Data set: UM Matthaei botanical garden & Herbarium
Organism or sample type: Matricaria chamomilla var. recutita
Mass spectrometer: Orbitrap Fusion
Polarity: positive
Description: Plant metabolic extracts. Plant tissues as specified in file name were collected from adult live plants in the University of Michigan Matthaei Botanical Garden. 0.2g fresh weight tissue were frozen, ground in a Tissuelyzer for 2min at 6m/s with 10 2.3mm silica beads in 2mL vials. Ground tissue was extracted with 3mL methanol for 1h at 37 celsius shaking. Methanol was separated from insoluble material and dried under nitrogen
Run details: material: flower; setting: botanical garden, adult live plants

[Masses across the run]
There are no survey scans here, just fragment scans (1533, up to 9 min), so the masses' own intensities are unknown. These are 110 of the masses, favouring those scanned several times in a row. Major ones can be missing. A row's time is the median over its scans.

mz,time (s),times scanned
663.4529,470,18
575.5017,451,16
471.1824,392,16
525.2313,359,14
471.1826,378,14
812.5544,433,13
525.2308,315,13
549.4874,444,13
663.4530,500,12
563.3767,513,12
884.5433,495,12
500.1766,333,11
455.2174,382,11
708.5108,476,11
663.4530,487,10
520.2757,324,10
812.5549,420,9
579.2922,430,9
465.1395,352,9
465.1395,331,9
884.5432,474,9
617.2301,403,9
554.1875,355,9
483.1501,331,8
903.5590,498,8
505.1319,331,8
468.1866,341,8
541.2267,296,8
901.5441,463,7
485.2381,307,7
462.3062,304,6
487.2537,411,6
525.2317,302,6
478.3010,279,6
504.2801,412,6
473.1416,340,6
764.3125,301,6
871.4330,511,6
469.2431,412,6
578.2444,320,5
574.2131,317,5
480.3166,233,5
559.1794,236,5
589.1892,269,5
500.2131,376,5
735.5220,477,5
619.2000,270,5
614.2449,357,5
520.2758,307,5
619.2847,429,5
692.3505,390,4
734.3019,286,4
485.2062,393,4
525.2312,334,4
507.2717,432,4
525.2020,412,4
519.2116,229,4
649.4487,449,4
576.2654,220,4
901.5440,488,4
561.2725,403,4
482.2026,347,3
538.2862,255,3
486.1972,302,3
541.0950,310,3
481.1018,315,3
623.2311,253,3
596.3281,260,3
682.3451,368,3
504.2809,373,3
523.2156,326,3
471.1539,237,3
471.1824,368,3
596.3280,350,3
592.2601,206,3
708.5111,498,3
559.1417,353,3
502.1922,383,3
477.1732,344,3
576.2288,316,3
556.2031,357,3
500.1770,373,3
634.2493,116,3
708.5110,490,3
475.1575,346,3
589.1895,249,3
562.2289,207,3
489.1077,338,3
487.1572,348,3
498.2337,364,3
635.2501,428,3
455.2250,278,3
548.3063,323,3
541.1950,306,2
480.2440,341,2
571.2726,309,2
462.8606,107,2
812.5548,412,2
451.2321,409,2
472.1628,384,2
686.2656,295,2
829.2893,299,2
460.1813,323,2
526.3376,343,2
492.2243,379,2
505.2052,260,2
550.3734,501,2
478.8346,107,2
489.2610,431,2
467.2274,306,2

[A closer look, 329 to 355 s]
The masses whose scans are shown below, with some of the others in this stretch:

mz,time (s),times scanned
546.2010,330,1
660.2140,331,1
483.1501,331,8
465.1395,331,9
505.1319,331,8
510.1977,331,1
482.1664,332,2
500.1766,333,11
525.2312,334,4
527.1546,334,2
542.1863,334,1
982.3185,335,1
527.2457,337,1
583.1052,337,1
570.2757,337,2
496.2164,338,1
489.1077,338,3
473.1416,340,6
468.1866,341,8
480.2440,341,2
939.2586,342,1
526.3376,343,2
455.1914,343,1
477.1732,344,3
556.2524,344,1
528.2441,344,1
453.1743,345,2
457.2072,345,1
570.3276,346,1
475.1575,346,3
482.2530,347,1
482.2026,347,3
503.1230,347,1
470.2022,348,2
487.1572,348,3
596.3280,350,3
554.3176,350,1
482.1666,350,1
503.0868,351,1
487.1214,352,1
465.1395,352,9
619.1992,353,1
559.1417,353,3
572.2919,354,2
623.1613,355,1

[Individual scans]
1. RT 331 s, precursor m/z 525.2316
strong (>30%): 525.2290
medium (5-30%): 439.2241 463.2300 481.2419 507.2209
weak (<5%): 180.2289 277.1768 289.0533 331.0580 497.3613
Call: C24H38NaO11+; most likely C24H38O11 as [M+Na]+. No structure assigned. (p = 0.93).
Peak formulas, by exact mass:
  277.1768: C15H26NaO3+
  289.0533: C9H14NaO9+
  463.2300: C23H36NaO8+ loss of CH2O3
  481.2419: C23H38NaO9+ loss of CO2
  507.2209: C24H36NaO10+ loss of H2O
  525.2290: C24H38NaO11+ (precursor)

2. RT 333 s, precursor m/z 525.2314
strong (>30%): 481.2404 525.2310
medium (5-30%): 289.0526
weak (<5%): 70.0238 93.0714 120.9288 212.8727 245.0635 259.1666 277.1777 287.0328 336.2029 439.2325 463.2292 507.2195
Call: C24H38NaO11+; most likely C24H38O11 as [M+Na]+. No structure assigned. (p = 0.91).
Peak formulas, by exact mass:
  259.1666: C15H24NaO2+
  277.1777: C15H26NaO3+
  289.0526: C9H14NaO9+
  463.2292: C23H36NaO8+ loss of CH2O3
  481.2404: C23H38NaO9+ loss of CO2
  507.2195: C24H36NaO10+ loss of H2O
  525.2310: C24H38NaO11+ (precursor)

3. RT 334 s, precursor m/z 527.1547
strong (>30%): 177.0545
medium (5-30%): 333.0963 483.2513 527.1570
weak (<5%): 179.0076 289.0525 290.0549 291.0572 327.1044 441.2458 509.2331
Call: Composition C27H27O11+; not identified further. (p = 0.97).
Ranked candidates for C27H28O12 [M+H-H2O]+:
  4,5-Diferuloylquinic acid, COc1cc(C=CC(=O)OC2CC(O)(C(=O)O)CC(O)C2OC(=O)C=Cc2ccc(O)c(OC)c2)ccc1O (15%)
  not listed (85%)
Peak formulas, by exact mass:
  177.0545: C10H9O3+
  333.0963: C17H17O7+ loss of C10H10O4
  527.1570: C27H27O11+ (precursor)

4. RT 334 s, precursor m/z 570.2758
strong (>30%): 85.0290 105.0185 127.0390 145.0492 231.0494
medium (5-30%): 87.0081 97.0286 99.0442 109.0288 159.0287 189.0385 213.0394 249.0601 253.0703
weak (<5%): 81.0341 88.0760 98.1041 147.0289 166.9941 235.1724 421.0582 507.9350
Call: C24H44NO14+; most likely C24H40O14 as [M+NH4]+. No structure assigned. (p = 0.99).
Peak formulas, by exact mass:
  85.0290: C4H5O2+
  87.0081: C3H3O3+
  97.0286: C5H5O2+
  99.0442: C5H7O2+
  105.0185: C3H5O4+
  109.0288: C6H5O2+
  127.0390: C6H7O3+
  145.0492: C6H9O4+
  159.0287: C6H7O5+
  213.0394: C9H9O6+
  231.0494: C9H11O7+
  249.0601: C9H13O8+
  253.0703: C12H13O6+

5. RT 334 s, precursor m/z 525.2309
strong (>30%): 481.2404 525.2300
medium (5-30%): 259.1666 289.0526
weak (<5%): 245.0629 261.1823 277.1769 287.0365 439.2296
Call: C24H38NaO11+; most likely C24H38O11 as [M+Na]+. No structure assigned. (p = 0.93).
Peak formulas, by exact mass:
  245.0629: C8H14NaO7+
  259.1666: C15H24NaO2+
  261.1823: C15H26NaO2+
  287.0365: C9H12NaO9+
  289.0526: C9H14NaO9+
  439.2296: C21H36NaO8+ loss of C3H2O3
  481.2404: C23H38NaO9+ loss of CO2
  525.2300: C24H38NaO11+ (precursor)

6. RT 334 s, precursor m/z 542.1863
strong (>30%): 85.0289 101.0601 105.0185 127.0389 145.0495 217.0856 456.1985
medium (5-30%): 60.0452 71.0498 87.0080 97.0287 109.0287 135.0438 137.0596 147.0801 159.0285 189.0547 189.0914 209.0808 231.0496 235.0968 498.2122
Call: C24H32NO13+; most likely C24H28O13 as [M+NH4]+. No structure assigned. (p = 0.89).
Peak formulas, by exact mass:
  71.0498: C4H7O+
  85.0289: C4H5O2+
  87.0080: C3H3O3+
  97.0287: C5H5O2+
  101.0601: C5H9O2+
  105.0185: C3H5O4+
  109.0287: C6H5O2+
  127.0389: C6H7O3+
  135.0438: C8H7O2+
  137.0596: C8H9O2+
  145.0495: C6H9O4+
  147.0801: C10H11O+
  159.0285: C6H7O5+
  189.0547: C11H9O3+
  189.0914: C12H13O2+
  209.0808: C11H13O4+
  217.0856: C13H13O3+
  231.0496: C9H11O7+
  235.0968: C13H15O4+
  456.1985: C22H32O10+•

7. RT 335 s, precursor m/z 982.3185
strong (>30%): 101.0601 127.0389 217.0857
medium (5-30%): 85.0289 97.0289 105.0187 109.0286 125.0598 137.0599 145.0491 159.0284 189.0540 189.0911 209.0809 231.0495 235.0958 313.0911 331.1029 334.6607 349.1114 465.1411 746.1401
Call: By mass alone: 109.0286 C6H5O2+, 105.0187 C3H5O4+, 101.0601 C5H9O2+, 97.0289 C5H5O2+, 85.0289 C4H5O2+.

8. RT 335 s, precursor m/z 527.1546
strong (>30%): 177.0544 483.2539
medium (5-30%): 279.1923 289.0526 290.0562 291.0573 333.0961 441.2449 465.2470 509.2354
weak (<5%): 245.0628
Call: Composition C27H27O11+; not identified further.

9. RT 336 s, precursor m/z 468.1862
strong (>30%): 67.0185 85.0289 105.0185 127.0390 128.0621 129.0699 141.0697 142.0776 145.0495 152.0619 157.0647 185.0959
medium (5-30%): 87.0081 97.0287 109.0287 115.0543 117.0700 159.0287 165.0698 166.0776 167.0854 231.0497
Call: C22H30NO10+; most likely C22H26O10 as [M+NH4]+. No structure assigned. (p = 1.00).
Peak formulas, by exact mass:
  67.0185: C4H3O+
  85.0289: C4H5O2+
  87.0081: C3H3O3+
  97.0287: C5H5O2+
  105.0185: C3H5O4+
  109.0287: C6H5O2+
  115.0543: C9H7+
  117.0700: C9H9+
  127.0390: C6H7O3+
  128.0621: C10H8+•
  129.0699: C10H9+
  141.0697: C11H9+
  142.0776: C11H10+•
  145.0495: C6H9O4+
  152.0619: C12H8+•
  157.0647: C11H9O+
  159.0287: C6H7O5+
  165.0698: C13H9+
  167.0854: C13H11+
  185.0959: C13H13O+
  231.0497: C9H11O7+

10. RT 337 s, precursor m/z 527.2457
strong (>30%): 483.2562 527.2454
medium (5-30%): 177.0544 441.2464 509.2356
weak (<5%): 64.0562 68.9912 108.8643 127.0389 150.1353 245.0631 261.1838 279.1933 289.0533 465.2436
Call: C24H40NaO11+; most likely C24H40O11 as [M+Na]+. No structure assigned. (p = 0.71).
Peak formulas, by exact mass:
  177.0544: C10H9O3+
  245.0631: C8H14NaO7+
  279.1933: C15H28NaO3+
  289.0533: C9H14NaO9+
  441.2464: C21H38NaO8+ loss of C3H2O3
  483.2562: C23H40NaO9+ loss of CO2
  509.2356: C24H38NaO10+ loss of H2O
  527.2454: C24H40NaO11+ (precursor)

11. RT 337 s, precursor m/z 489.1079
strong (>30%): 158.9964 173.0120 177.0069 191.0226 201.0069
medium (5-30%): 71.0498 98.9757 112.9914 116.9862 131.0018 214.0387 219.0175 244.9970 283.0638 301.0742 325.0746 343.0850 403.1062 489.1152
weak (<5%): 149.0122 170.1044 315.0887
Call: Ranked ion formulas (unconfirmed): C20H27O10P2+ 0.84. If right, neutral C20H26O10P2, [M+H]+. If C20H27O10P2+: assigned ions: 403.1062 C17H25O7P2+, 343.0850 C15H21O5P2+, 325.0746 C15H19O4P2+, 301.0742 C13H19O4P2+, 283.0638 C13H17O3P2+, 244.9970 C5H11O7P2+, 219.0175 C4H13O6P2+, 201.0069 C4H11O5P2+, 191.0226 C3H13O5P2+, 177.0069 C2H11O5P2+, 173.0120 C3H11O4P2+, 158.9964 C2H9O4P2+, 149.0122 CH11O4P2+, 131.0018 CH9O3P2+, 116.9862 H7O3P2+, 71.0498 C4H7O+.

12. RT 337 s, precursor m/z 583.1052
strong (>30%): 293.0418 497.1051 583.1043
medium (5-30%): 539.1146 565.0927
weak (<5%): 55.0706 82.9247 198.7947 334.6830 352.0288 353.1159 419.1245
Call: Ion formula probably C26H24NaO14+. (p = 0.65).
Ranked candidates for C26H24O14 [M+Na]+:
  CC(=O)OC1C(COC(=O)CC(=O)O)OC(Oc2cc(O)c3c(=O)cc(-c4ccc(O)cc4)oc3c2)C(O)C1O (16%)
  not listed (84%)
Peak formulas, by exact mass:
  293.0418: C15H10NaO5+
  497.1051: C23H22NaO11+ loss of C3H2O3
  539.1146: C25H24NaO12+ loss of CO2
  583.1043: C26H24NaO14+ (precursor)

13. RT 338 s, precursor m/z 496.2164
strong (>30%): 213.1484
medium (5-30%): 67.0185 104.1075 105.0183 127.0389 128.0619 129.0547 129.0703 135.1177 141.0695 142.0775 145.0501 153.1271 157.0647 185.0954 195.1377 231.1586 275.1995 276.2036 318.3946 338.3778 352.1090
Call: Ion formula probably C22H35NNaO10+. Another ion of the same compound would help confirm this. (p = 0.88).
Peak formulas, by exact mass:
  67.0185: C4H3O+
  104.1075: C5H14NO+
  105.0183: C3H5O4+
  127.0389: C6H7O3+
  129.0547: C6H9O3+
  129.0703: C10H9+
  135.1177: C10H15+
  141.0695: C11H9+
  145.0501: C6H9O4+
  153.1271: C10H17O+
  157.0647: C11H9O+
  185.0954: C13H13O+
  195.1377: C12H19O2+
  213.1484: C12H21O3+
  231.1586: C12H23O4+

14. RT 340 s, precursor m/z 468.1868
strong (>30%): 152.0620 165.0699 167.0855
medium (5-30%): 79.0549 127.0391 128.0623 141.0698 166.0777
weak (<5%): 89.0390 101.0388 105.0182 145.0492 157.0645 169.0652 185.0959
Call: [M+NH4]+ of C22H26O10; a weak lead is CC#CC#CC#CC=CCCC(COC(=O)CC(=O)O)OC1OC(CO)C(O)C(O)C1O or something close to it. (p = 0.51).
Ranked candidates for C22H26O10 [M+NH4]+:
  CC#CC#CC#CC=CCCC(COC(=O)CC(=O)O)OC1OC(CO)C(O)C(O)C1O (18%)
  not listed (82%)
Peak formulas, by exact mass:
  79.0549: C6H7+
  89.0390: C7H5+
  127.0391: C6H7O3+
  128.0623: C10H8+•
  141.0698: C11H9+
  152.0620: C12H8+•
  165.0699: C13H9+
  166.0777: C13H10+•
  167.0855: C13H11+

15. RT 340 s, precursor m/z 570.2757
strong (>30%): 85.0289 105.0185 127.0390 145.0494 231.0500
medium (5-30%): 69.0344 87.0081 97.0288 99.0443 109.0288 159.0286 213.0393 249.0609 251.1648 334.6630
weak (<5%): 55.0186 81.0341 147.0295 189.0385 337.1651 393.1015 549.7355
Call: C24H44NO14+; most likely C24H40O14 as [M+NH4]+. No structure assigned. (p = 0.99).
Peak formulas, by exact mass:
  69.0344: C4H5O+
  85.0289: C4H5O2+
  87.0081: C3H3O3+
  97.0288: C5H5O2+
  99.0443: C5H7O2+
  105.0185: C3H5O4+
  109.0288: C6H5O2+
  127.0390: C6H7O3+
  145.0494: C6H9O4+
  159.0286: C6H7O5+
  213.0393: C9H9O6+
  231.0500: C9H11O7+
  249.0609: C9H13O8+
  251.1648: C15H23O3+

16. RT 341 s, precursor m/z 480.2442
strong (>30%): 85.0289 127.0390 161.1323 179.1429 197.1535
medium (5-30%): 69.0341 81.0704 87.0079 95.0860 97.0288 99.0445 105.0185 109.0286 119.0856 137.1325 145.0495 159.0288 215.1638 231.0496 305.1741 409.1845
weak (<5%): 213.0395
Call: C21H38NO11+; most likely C21H34O11 as [M+NH4]+. No structure assigned. (p = 0.99).
Peak formulas, by exact mass:
  69.0341: C4H5O+
  81.0704: C6H9+
  85.0289: C4H5O2+
  87.0079: C3H3O3+
  95.0860: C7H11+
  97.0288: C5H5O2+
  99.0445: C5H7O2+
  105.0185: C3H5O4+
  109.0286: C6H5O2+
  119.0856: C9H11+
  127.0390: C6H7O3+
  137.1325: C10H17+
  145.0495: C6H9O4+
  159.0288: C6H7O5+
  161.1323: C12H17+
  179.1429: C12H19O+
  197.1535: C12H21O2+
  213.0395: C9H9O6+
  215.1638: C12H23O3+
  231.0496: C9H11O7+
  305.1741: C18H25O4+
  409.1845: C21H29O8+

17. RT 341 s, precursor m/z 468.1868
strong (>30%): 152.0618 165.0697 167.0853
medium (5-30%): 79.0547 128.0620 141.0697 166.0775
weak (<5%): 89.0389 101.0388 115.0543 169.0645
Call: [M+NH4]+ of C22H26O10; a weak lead is CC#CC#CC#CC=CCCC(COC(=O)CC(=O)O)OC1OC(CO)C(O)C(O)C1O or something close to it. (p = 0.51).
Ranked candidates for C22H26O10 [M+NH4]+:
  CC#CC#CC#CC=CCCC(COC(=O)CC(=O)O)OC1OC(CO)C(O)C(O)C1O (18%)
  not listed (82%)
Peak formulas, by exact mass:
  79.0547: C6H7+
  89.0389: C7H5+
  141.0697: C11H9+
  152.0618: C12H8+•
  165.0697: C13H9+
  166.0775: C13H10+•
  167.0853: C13H11+
  169.0645: C12H9O+

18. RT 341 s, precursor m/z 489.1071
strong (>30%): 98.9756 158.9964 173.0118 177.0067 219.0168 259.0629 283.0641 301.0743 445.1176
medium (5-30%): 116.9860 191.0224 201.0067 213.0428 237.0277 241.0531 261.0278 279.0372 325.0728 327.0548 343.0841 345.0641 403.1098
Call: Precursor loses CO2 to 445.1176, C6H10O5 to 327.0548.

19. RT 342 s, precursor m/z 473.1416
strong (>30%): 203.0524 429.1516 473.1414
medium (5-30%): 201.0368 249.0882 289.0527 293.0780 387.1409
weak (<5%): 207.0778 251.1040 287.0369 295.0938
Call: Elutes with scan 14, and the two masses fit one molecule, C22H26O10, as [M+NH4]+ there and [M+Na]+ here. The ion is then C22H26NaO10+.
Ranked candidates for C22H26O10 [M+Na]+:
  CC#CC#CC#CC=CCCC(COC(=O)CC(=O)O)OC1OC(CO)C(O)C(O)C1O (18%)
  not listed (82%)
Peak formulas, by exact mass:
  201.0368: C6H10NaO6+
  203.0524: C6H12NaO6+
  249.0882: C15H14NaO2+
  289.0527: C9H14NaO9+ loss of C13H12O
  293.0780: C16H14NaO4+ loss of C6H12O6
  387.1409: C19H24NaO7+ loss of C3H2O3
  429.1516: C21H26NaO8+ loss of CO2
  473.1414: C22H26NaO10+ (precursor)

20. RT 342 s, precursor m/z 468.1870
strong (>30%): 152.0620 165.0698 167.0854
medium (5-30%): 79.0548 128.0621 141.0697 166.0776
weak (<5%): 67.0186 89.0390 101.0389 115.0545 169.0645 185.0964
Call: [M+NH4]+ of C22H26O10; a weak lead is CC#CC#CC#CC=CCCC(COC(=O)CC(=O)O)OC1OC(CO)C(O)C(O)C1O or something close to it. (p = 0.51). Class: Fatty Acyls.
Ranked candidates for C22H26O10 [M+NH4]+:
  CC#CC#CC#CC=CCCC(COC(=O)CC(=O)O)OC1OC(CO)C(O)C(O)C1O (18%)
  not listed (82%)
Peak formulas, by exact mass:
  79.0548: C6H7+
  89.0390: C7H5+
  141.0697: C11H9+
  152.0620: C12H8+•
  165.0698: C13H9+
  166.0776: C13H10+•
  167.0854: C13H11+

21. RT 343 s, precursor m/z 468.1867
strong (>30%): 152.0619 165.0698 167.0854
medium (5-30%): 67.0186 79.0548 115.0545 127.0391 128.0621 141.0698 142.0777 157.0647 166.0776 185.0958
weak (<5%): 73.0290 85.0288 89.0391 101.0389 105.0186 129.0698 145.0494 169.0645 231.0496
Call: [M+NH4]+ of C22H26O10; a weak lead is CC#CC#CC#CC=CCCC(COC(=O)CC(=O)O)OC1OC(CO)C(O)C(O)C1O or something close to it. (p = 0.51). Class: Fatty Acyls.
Ranked candidates for C22H26O10 [M+NH4]+:
  CC#CC#CC#CC=CCCC(COC(=O)CC(=O)O)OC1OC(CO)C(O)C(O)C1O (18%)
  not listed (82%)
Peak formulas, by exact mass:
  67.0186: C4H3O+
  79.0548: C6H7+
  89.0391: C7H5+
  115.0545: C9H7+
  127.0391: C6H7O3+
  128.0621: C10H8+•
  129.0698: C10H9+
  141.0698: C11H9+
  152.0619: C12H8+•
  157.0647: C11H9O+
  165.0698: C13H9+
  166.0776: C13H10+•
  167.0854: C13H11+
  185.0958: C13H13O+

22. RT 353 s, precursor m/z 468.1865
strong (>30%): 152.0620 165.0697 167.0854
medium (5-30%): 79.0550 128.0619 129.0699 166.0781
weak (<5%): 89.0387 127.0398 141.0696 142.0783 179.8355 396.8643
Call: [M+NH4]+ of C22H26O10; a weak lead is CC#CC#CC#CC=CCCC(COC(=O)CC(=O)O)OC1OC(CO)C(O)C(O)C1O or something close to it. (p = 0.51).
Ranked candidates for C22H26O10 [M+NH4]+:
  CC#CC#CC#CC=CCCC(COC(=O)CC(=O)O)OC1OC(CO)C(O)C(O)C1O (18%)
  not listed (82%)
Peak formulas, by exact mass:
  79.0550: C6H7+
  127.0398: C6H7O3+
  128.0619: C10H8+•
  129.0699: C10H9+
  152.0620: C12H8+•
  165.0697: C13H9+
  166.0781: C13H10+•
  167.0854: C13H11+

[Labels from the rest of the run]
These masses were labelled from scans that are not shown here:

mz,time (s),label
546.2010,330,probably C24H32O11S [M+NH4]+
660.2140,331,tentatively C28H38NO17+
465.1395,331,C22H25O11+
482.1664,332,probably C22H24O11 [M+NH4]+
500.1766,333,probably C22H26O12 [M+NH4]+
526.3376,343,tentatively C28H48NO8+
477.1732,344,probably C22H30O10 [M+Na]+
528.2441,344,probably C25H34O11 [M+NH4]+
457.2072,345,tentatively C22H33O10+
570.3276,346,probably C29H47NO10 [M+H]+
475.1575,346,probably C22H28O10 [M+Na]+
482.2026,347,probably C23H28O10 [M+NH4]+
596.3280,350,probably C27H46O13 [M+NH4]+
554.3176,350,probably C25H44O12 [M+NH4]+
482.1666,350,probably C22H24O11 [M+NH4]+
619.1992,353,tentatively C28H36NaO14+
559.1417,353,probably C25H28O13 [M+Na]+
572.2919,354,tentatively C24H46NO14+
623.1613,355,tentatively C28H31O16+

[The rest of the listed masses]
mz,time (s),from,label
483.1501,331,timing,probably [M+H]+ of the molecule that gives 500.1766 (C22H26O12)
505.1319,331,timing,probably [M+Na]+ of the molecule that gives 500.1766 (C22H26O12)
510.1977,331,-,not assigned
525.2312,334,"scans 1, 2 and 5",probably C24H38O11 [M+Na]+
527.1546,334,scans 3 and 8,C27H27O11+
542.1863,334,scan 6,probably C24H28O13 [M+NH4]+
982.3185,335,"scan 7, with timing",probably [2M+NH4]+ of the molecule that gives 500.1766 (C22H26O12)
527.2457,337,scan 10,probably C24H40O11 [M+Na]+
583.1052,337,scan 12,tentatively C26H24NaO14+
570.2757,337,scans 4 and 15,probably C24H40O14 [M+NH4]+
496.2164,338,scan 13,tentatively C22H35NNaO10+
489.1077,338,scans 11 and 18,not assigned
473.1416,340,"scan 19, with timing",probably [M+Na]+ of the molecule that gives 468.1866 (C22H26O10)
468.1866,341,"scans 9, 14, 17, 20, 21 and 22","tentatively CC#CC#CC#CC=CCCC(COC(=O)CC(=O)O)OC1OC(CO)C(O)C(O)C1O or an isomer, C22H26O10 [M+NH4]+"
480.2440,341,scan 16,probably C21H34O11 [M+NH4]+
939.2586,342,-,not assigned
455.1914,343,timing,probably [M+H]+ of the molecule that gives 477.1732 (C22H30O10)
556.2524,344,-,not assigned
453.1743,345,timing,probably [M+H]+ of the molecule that gives 475.1575 (C22H28O10)
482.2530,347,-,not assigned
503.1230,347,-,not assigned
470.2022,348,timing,probably [M+NH4]+ of the molecule that gives 475.1575 (C22H28O10)
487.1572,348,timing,probably [M+Na]+ of the molecule that gives 482.2026 (C23H28O10)
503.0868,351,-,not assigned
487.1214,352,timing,probably [M+Na]+ of the molecule that gives 482.1666 (C22H24O11)
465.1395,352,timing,probably [M+H]+ of the molecule that gives 482.1666 (C22H24O11)

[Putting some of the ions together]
- At 333 s, 4 masses probably come from one molecule, C22H26O12: 500.1766 [M+NH4]+, 483.1501 [M+H]+, 505.1319 [M+Na]+ and 982.3185 [2M+NH4]+.
- At 341 s, 2 masses probably come from one molecule, tentatively CC#CC#CC#CC=CCCC(COC(=O)CC(=O)O)OC1OC(CO)C(O)C(O)C1O or an isomer (C22H26O10): 468.1866 [M+NH4]+ and 473.1416 [M+Na]+.
- At 344 s, 2 masses probably come from one molecule, C22H30O10: 477.1732 [M+Na]+ and 455.1914 [M+H]+.
- At 346 s, 3 masses probably come from one molecule, C22H28O10: 475.1575 [M+Na]+, 453.1743 [M+H]+ and 470.2022 [M+NH4]+.
- At 347 s, 2 masses probably come from one molecule, C23H28O10: 482.2026 [M+NH4]+ and 487.1572 [M+Na]+.
- At 350 s, 3 masses probably come from one molecule, C22H24O11: 482.1666 [M+NH4]+, 465.1395 [M+H]+ and 487.1214 [M+Na]+.